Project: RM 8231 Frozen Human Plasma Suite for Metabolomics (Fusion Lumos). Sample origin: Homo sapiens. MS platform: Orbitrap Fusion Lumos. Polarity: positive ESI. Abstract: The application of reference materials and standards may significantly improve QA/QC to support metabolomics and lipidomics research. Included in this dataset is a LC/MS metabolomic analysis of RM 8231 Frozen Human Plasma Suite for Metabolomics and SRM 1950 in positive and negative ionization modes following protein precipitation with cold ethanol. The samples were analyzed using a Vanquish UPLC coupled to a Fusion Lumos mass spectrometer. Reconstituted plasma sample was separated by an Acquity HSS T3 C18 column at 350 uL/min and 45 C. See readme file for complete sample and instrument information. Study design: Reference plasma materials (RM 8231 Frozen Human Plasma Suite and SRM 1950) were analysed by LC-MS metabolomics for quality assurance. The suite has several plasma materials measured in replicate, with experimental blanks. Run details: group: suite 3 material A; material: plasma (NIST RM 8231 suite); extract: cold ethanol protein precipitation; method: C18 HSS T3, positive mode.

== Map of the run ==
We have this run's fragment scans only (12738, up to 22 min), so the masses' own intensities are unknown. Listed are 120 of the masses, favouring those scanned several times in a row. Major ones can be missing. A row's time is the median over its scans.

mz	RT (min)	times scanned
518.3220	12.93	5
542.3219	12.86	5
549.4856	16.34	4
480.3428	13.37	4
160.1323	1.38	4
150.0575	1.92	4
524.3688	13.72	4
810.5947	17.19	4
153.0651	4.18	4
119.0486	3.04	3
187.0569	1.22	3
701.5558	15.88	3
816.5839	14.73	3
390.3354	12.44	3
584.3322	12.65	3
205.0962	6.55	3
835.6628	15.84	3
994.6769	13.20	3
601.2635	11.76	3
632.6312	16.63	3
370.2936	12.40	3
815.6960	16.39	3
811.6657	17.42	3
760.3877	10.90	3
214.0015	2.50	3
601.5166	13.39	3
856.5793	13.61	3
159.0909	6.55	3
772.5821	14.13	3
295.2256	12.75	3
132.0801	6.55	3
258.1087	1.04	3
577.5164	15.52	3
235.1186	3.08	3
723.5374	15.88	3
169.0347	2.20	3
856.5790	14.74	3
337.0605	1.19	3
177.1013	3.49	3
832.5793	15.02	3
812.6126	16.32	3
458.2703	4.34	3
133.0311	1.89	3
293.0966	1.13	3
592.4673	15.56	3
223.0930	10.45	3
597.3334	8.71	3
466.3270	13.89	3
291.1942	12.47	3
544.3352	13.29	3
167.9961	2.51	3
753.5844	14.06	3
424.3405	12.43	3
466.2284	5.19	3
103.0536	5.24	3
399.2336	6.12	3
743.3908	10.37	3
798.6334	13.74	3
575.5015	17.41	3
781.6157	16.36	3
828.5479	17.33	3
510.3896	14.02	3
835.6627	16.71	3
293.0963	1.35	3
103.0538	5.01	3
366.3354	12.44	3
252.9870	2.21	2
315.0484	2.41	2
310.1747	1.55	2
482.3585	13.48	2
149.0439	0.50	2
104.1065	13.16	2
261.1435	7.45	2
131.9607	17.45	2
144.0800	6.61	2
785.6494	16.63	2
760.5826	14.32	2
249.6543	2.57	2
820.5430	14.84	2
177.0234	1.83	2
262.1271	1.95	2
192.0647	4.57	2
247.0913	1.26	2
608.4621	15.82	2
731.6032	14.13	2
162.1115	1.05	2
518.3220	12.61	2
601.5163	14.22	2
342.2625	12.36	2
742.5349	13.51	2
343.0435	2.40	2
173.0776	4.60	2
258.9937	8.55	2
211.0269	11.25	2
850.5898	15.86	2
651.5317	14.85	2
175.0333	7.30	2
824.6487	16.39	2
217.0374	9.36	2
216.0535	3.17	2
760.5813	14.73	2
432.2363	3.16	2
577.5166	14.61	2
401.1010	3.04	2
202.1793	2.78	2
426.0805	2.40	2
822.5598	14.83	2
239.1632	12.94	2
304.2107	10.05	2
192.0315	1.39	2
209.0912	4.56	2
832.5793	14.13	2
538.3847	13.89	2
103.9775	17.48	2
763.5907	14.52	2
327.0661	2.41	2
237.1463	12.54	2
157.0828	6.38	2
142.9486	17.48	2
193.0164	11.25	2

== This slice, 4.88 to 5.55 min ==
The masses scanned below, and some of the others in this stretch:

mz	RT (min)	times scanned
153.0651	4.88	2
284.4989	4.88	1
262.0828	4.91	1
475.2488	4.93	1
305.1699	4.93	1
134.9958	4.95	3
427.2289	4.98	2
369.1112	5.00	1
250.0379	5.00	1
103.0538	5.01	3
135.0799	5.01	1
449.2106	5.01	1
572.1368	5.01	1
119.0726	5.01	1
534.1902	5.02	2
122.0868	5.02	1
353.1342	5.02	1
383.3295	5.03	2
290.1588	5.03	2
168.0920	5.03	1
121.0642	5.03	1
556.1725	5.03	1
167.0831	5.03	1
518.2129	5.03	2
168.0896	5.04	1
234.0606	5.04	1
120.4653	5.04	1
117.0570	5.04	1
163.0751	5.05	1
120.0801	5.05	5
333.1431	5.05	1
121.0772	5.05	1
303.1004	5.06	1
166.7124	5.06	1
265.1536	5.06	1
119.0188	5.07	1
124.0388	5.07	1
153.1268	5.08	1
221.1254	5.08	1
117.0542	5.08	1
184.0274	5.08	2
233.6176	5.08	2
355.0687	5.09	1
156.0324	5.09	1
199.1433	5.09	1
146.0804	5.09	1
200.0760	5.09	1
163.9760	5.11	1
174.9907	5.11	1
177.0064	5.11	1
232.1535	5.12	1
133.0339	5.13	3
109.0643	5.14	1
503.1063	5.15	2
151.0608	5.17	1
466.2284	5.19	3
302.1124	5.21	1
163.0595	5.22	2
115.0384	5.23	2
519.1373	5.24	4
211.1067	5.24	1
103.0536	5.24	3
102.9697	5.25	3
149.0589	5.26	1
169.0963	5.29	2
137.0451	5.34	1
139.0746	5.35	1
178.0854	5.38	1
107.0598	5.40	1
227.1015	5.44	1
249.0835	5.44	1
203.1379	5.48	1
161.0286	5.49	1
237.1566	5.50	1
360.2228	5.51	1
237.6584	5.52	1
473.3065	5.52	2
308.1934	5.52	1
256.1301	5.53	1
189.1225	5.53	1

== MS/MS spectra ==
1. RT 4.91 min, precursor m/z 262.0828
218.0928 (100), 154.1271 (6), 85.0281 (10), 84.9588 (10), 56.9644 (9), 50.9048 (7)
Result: Losses from the precursor: CO2 to 218.0928. Small ions: 85.0281 C4H5O2+.

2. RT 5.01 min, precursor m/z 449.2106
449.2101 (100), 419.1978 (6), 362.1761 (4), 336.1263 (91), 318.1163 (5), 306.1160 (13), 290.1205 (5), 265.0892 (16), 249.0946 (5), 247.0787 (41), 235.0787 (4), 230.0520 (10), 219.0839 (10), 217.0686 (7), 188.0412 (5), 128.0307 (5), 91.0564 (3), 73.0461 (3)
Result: Ion C18H30N6NaO6+, likely [M+Na]+ of C18H30N6O6; structure open. Estimated probability 0.89. Class: Polypeptides. Another ion of the same compound would help confirm this.
Peak formulas, by exact mass: m/z 128.0307 C3H7NNaO3+; m/z 188.0412 C7H7N3NaO2+; m/z 230.0520 C9H9N3NaO3+; m/z 235.0787 C8H12N4NaO3+; m/z 247.0787 C9H12N4NaO3+; m/z 249.0946 C9H14N4NaO3+; m/z 265.0892 C9H14N4NaO4+ (loss of C9H16N2O2); m/z 290.1205 C11H17N5NaO3+ (loss of C7H13NO3); m/z 419.1978 C17H28N6NaO5+ (loss of CH2O); m/z 449.2101 precursor

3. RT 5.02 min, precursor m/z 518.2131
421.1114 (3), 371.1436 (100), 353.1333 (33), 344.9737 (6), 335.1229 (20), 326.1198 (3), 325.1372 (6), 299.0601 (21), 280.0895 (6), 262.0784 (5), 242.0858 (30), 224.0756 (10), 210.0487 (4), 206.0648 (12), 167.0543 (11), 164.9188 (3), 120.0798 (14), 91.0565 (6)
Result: Reads as siloxane background ion. This scan alone may not settle the call. Estimated probability 0.93.

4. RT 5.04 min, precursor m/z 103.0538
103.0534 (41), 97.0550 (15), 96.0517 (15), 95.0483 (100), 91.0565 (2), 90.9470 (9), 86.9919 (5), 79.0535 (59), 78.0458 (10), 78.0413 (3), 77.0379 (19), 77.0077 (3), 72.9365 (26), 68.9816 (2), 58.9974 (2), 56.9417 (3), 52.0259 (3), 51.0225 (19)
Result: Ion formula C8H7+; adduct and structure open. This scan alone may not settle the call. Some main peaks are unassigned, so the spectrum may be mixed.

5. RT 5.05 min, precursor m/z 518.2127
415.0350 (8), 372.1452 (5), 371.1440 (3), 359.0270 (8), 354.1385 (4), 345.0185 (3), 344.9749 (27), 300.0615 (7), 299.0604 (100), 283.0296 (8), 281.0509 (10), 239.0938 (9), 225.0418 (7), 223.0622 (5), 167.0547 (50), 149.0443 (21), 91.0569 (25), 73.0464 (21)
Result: Reads as siloxane background ion. Estimated probability 0.95.

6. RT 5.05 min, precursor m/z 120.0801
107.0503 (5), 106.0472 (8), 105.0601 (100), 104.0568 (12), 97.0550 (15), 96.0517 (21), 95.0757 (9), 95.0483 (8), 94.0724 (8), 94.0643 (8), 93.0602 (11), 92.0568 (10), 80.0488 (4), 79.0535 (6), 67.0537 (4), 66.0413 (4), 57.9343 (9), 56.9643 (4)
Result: Tentative composition C8H10N+. This scan alone may not settle the call. Some main peaks are unassigned, so the spectrum may be mixed.

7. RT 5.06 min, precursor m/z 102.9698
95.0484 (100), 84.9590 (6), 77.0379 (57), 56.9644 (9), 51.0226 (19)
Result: Not annotated.

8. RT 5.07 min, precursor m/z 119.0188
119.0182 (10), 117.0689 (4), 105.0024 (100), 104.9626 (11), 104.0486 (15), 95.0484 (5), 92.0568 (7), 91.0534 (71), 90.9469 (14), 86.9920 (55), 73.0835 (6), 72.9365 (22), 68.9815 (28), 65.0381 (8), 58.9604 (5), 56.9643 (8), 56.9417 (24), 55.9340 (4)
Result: Likely magnesium adduct ion: MgC2H7O4+. Estimated probability 0.87.

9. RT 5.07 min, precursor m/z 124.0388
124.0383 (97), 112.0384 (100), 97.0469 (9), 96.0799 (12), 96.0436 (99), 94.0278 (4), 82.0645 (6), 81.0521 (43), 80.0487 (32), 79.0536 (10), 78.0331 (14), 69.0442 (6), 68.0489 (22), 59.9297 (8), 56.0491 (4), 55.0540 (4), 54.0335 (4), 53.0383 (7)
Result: Ion C6H6NO2+, likely [M+H]+ of C6H5NO2; structure open. Estimated probability 0.81.
Peak formulas, by exact mass: m/z 53.0383 C4H5+ (loss of C2HNO2); m/z 54.0335 C3H4N+ (loss of C3H2O2); m/z 68.0489 C4H6N+ (loss of C2O2); m/z 78.0331 C5H4N+ (loss of CH2O2); m/z 80.0487 C5H6N+ (loss of CO2); m/z 94.0278 C5H4NO+ (loss of CH2O); m/z 96.0436 C5H6NO+ (loss of CO); m/z 124.0383 precursor

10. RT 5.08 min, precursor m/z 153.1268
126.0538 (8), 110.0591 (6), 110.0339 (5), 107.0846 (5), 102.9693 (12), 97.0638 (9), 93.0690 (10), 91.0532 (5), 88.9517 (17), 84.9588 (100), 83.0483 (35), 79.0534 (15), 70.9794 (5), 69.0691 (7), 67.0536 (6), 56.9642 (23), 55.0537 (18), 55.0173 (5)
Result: Ion C10H17O+, likely [M+H]+ of C10H16O; structure open. Some main peaks are unassigned, so the spectrum may be mixed.

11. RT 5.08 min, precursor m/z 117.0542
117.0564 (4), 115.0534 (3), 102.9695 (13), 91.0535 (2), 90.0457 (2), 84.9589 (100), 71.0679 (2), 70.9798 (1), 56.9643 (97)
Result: Tentative composition C5H9O3+. The call may need more than this one scan. Some main peaks are unassigned, so the spectrum may be mixed.

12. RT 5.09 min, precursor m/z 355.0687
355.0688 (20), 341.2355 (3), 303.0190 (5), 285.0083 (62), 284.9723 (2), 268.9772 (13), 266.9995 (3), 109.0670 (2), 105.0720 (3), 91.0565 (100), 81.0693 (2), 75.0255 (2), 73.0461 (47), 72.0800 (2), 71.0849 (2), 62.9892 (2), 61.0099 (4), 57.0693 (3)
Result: Reads as siloxane background ion. Estimated probability 0.95.

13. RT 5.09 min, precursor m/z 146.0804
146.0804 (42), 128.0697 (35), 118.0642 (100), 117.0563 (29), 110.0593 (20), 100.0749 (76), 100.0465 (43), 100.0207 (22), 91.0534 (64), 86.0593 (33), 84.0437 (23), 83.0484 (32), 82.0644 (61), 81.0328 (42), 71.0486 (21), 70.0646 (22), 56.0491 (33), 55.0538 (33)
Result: Tentative composition C6H12NO3+. Estimated probability 0.51.
Peak formulas, by exact mass: m/z 55.0538 C4H7+ (loss of C2H5NO3); m/z 56.0491 C3H6N+ (loss of C3H6O3); m/z 70.0646 C4H8N+ (loss of C2H4O3); m/z 71.0486 C4H7O+ (loss of C2H5NO2); m/z 81.0328 C5H5O+; m/z 82.0644 C5H8N+ (loss of CH2O2 + H2O); m/z 83.0484 C5H7O+ (loss of CH5NO2); m/z 84.0437 C4H6NO+ (loss of C2H6O2); m/z 86.0593 C4H8NO+ (loss of C2H4O2); m/z 100.0749 C5H10NO+ (loss of CH2O2); m/z 110.0593 C6H8NO+ (loss of 2 H2O); m/z 128.0697 C6H10NO2+ (loss of H2O); m/z 146.0804 precursor

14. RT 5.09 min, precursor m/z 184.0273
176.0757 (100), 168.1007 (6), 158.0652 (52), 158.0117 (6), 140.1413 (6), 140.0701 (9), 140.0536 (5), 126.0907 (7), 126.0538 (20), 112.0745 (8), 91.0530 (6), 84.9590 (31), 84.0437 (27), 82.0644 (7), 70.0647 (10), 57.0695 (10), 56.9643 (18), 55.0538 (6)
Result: Reads as inorganic or metal-containing ion. This scan alone may not settle the call. Estimated probability 0.78.

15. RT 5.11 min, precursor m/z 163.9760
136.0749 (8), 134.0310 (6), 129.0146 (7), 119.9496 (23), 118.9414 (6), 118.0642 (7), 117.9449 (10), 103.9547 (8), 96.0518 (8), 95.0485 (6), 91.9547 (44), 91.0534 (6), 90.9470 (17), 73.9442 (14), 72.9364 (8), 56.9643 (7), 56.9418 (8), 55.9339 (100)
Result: Reads as inorganic or metal-containing ion. Estimated probability 0.80.

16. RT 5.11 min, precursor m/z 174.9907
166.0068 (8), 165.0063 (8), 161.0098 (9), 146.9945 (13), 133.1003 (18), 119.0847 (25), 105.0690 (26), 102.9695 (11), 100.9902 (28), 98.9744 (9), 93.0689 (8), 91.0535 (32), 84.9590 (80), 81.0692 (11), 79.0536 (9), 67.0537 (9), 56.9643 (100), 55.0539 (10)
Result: Losses from the precursor: CO to 146.9945, C2H2O3 to 100.9902.

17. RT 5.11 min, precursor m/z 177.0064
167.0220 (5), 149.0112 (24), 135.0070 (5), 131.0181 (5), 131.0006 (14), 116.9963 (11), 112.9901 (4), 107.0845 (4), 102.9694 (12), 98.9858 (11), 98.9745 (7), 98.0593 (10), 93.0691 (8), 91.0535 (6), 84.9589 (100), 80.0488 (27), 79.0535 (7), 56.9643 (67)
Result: Likely calcium adduct ion: CaC4H9O5+. Estimated probability 0.90.

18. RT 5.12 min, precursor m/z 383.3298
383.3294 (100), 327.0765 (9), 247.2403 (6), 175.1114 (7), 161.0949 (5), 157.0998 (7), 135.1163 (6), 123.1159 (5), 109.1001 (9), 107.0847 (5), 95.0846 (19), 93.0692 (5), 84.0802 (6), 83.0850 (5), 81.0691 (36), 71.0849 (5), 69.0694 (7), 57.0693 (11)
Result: Small ions: 157.0998 C12H13+, 135.1163 C10H15+, 123.1159 C9H15+, 109.1001 C8H13+, 107.0847 C8H11+, 95.0846 C7H11+, 93.0692 C7H9+, 84.0802 C5H10N+, 83.0850 C6H11+, 81.0691 C6H9+, 71.0849 C5H11+, 69.0694 C5H9+, 57.0693 C4H9+. Possible markers: 84.0802 (lysine or pipecolate immonium).

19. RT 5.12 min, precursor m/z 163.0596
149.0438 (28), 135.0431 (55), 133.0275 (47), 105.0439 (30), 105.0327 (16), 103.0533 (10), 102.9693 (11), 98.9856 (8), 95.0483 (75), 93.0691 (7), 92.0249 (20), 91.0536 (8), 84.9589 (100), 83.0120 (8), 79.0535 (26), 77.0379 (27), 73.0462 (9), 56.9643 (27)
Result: Tentative composition C6H11O5+.

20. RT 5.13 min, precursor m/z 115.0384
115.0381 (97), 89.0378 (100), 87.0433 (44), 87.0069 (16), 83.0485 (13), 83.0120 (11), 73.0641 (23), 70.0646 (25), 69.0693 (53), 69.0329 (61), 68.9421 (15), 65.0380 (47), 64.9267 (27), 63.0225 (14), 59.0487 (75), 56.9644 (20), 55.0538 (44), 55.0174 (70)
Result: Losses from the precursor: CO to 87.0433, C2H4 to 87.0069, CH2O2 to 69.0329, C2H4O2 to 55.0174. Small ions: 87.0433 C4H7O2+, 87.0069 C3H3O3+, 83.0485 C5H7O+, 83.0120 C4H3O2+, 69.0329 C4H5O+, 65.0380 C5H5+, 63.0225 C5H3+, 59.0487 C3H7O+, 55.0538 C4H7+, 55.0174 C3H3O+.

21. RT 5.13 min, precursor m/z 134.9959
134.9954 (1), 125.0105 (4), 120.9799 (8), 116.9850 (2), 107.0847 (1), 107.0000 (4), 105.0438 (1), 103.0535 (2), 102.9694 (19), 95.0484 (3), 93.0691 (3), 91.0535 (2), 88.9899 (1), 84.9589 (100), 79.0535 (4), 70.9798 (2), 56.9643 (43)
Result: Likely calcium adduct ion: CaC2H7O4+. Estimated probability 0.78.

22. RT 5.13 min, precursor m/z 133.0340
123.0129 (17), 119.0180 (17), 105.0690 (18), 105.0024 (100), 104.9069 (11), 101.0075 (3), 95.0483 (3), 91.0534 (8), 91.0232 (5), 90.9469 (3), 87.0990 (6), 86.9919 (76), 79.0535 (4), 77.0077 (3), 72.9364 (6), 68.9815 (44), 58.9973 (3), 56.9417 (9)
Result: Likely magnesium adduct ion: MgC3H9O4+. Estimated probability 0.97.

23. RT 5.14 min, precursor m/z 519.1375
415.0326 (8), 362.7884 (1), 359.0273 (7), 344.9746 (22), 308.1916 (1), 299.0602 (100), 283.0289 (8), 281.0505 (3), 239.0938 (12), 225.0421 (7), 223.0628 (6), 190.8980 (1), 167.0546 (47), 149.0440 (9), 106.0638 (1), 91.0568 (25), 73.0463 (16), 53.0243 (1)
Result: Reads as siloxane background ion. Estimated probability 0.95.

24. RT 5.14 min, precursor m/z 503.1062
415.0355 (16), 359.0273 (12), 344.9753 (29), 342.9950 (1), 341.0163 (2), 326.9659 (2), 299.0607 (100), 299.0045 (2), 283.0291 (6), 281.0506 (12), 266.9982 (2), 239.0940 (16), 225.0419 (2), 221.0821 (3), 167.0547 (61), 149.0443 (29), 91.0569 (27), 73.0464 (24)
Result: Small ions: 167.0547 C6H7N4O2+, 149.0443 C6H5N4O+.

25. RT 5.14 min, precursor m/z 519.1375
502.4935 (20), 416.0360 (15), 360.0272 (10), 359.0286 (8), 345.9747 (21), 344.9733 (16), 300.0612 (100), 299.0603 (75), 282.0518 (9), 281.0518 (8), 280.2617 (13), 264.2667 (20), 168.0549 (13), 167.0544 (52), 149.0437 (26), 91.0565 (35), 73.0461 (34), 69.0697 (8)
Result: Reads as siloxane background ion. This scan alone may not settle the call. Estimated probability 0.93.

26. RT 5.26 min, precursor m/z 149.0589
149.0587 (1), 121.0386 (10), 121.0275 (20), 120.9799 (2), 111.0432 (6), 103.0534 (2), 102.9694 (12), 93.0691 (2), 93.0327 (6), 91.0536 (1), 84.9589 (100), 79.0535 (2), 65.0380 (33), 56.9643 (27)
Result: Tentative composition C9H9O2+. Some main peaks are unassigned, so the spectrum may be mixed.

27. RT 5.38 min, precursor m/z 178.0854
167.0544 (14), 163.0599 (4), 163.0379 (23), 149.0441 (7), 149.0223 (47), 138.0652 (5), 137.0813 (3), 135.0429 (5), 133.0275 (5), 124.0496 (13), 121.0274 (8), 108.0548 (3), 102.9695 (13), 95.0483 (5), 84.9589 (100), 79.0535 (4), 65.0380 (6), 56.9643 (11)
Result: Ion formula C10H12NO2+; adduct and structure open. This scan alone may not settle the call. Some main peaks are unassigned, so the spectrum may be mixed.

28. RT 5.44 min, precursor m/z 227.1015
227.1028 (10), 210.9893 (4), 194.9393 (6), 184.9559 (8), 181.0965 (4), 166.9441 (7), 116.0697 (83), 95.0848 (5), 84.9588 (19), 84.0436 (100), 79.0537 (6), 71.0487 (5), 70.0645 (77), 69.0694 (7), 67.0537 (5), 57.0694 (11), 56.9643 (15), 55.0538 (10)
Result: Tentatively PyroGlu-Pro, O=C1CCC(C(=O)N2CCCC2C(=O)O)N1 or a related isomer (C10H14N2O4, [M+H]+). Estimated probability 0.55. Class: Carboxylic acids and derivatives.
Peak formulas, by exact mass: m/z 55.0538 C4H7+ (loss of C6H8N2O4); m/z 57.0694 C4H9+ (loss of C6H6N2O4); m/z 67.0537 C5H7+ (loss of C5H8N2O4); m/z 69.0694 C5H9+ (loss of C5H6N2O4); m/z 70.0645 C4H8N+ (loss of C6H7NO4); m/z 71.0487 C4H7O+ (loss of C6H8N2O3); m/z 79.0537 C6H7+ (loss of C4H8N2O4); m/z 84.0436 C4H6NO+ (loss of C6H9NO3); m/z 95.0848 C7H11+ (loss of C3H4N2O4); m/z 116.0697 C5H10NO2+ (loss of C5H5NO2); m/z 181.0965 C9H13N2O2+ (loss of CH2O2); m/z 227.1028 precursor

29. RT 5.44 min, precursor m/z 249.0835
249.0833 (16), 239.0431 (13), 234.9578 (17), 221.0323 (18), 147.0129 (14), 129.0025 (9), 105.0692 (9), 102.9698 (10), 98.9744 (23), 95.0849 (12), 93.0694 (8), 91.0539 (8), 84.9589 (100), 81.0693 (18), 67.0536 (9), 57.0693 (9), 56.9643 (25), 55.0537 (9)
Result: Comes out with scan 28, and the two masses fit one molecule, C10H14N2O4, as [M+H]+ there and [M+Na]+ here. That would make the ion C10H14N2NaO4+.

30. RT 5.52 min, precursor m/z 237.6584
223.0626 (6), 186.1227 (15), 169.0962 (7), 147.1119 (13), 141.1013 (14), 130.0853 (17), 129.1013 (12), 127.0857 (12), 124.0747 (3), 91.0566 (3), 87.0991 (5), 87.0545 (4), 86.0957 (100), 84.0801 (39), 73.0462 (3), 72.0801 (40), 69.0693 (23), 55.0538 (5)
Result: Unassigned.

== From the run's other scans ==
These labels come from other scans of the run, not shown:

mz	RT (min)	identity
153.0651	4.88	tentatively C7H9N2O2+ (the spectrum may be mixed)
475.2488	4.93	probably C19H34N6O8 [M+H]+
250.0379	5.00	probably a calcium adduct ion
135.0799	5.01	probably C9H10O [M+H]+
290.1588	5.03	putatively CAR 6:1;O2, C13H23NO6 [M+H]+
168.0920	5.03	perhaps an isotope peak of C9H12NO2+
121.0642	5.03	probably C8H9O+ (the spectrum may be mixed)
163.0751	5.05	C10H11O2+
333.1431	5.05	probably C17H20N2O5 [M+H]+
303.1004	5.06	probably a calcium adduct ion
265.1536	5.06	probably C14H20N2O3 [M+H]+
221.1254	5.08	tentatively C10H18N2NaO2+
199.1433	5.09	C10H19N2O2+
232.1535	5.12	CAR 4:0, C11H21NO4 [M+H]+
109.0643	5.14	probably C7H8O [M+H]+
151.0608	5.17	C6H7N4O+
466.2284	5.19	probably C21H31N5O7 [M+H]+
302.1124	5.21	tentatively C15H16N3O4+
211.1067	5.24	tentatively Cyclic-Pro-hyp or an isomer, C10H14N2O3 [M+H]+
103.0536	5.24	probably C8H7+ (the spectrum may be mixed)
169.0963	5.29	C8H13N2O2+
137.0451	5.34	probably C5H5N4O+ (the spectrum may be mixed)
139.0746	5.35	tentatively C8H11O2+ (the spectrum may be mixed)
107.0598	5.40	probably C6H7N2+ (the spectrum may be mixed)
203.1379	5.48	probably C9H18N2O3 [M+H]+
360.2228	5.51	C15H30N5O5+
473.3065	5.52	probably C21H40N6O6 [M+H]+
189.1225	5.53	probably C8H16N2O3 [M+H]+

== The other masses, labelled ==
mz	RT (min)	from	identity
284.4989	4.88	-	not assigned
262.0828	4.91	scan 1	not assigned
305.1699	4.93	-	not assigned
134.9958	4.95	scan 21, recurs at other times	probably a calcium adduct ion (perhaps background, or a peak's tail)
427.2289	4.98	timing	probably [M+H]+ of the molecule that gives 449.2106 (C18H30N6O6)
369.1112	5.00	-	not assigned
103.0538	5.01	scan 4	probably C8H7+ (the spectrum may be mixed)
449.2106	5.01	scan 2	probably C18H30N6O6 [M+Na]+
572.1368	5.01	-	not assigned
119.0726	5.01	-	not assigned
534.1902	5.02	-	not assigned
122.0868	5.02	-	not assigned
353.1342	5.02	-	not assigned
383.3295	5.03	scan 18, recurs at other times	not assigned (perhaps background, or a peak's tail)
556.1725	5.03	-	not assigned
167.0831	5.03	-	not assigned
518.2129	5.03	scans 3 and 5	probably a siloxane background ion
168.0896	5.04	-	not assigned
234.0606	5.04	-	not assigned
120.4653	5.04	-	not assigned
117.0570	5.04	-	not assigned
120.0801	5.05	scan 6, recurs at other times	tentatively C8H10N+ (the spectrum may be mixed) (perhaps background, or a peak's tail)
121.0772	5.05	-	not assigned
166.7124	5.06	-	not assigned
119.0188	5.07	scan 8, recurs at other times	probably a magnesium adduct ion (perhaps background, or a peak's tail)
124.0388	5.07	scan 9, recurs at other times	probably C6H5NO2 [M+H]+ (perhaps background, or a peak's tail)
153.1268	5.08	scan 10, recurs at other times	probably C10H16O [M+H]+ (the spectrum may be mixed) (perhaps background, or a peak's tail)
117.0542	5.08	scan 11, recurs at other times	tentatively C5H9O3+ (the spectrum may be mixed) (perhaps background, or a peak's tail)
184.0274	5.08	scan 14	probably an inorganic or metal-containing ion
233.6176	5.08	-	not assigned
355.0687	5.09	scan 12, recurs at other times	probably a siloxane background ion (perhaps background, or a peak's tail)
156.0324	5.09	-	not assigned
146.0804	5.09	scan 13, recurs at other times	tentatively C6H12NO3+ (perhaps background, or a peak's tail)
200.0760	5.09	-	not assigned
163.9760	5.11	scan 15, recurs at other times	probably an inorganic or metal-containing ion (perhaps background, or a peak's tail)
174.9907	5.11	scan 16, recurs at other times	not assigned (perhaps background, or a peak's tail)
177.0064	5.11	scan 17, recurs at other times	probably a calcium adduct ion (perhaps background, or a peak's tail)
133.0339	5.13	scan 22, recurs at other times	probably a magnesium adduct ion (perhaps background, or a peak's tail)
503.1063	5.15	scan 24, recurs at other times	not assigned (perhaps background, or a peak's tail)
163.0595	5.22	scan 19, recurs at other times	tentatively C6H11O5+ (perhaps background, or a peak's tail)
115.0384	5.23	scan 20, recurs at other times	not assigned (perhaps background, or a peak's tail)
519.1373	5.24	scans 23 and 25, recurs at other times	probably a siloxane background ion (perhaps background, or a peak's tail)
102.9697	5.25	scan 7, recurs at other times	not assigned (perhaps background, or a peak's tail)
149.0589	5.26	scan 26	tentatively C9H9O2+ (the spectrum may be mixed)
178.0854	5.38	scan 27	probably C10H12NO2+ (the spectrum may be mixed)
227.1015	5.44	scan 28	tentatively PyroGlu-Pro or an isomer, C10H14N2O4 [M+H]+
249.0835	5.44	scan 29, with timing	probably [M+Na]+ of the molecule that gives 227.1015 (tentatively PyroGlu-Pro or an isomer)
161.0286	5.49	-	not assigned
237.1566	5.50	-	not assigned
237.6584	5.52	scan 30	not assigned
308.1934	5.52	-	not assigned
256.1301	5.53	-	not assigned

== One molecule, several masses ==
- At 5.01 min, 2 masses probably come from one molecule, C18H30N6O6: 449.2106 [M+Na]+ and 427.2289 [M+H]+.
- At 5.44 min, 2 masses probably come from one molecule, tentatively PyroGlu-Pro or an isomer (C10H14N2O4): 227.1015 [M+H]+ and 249.0835 [M+Na]+.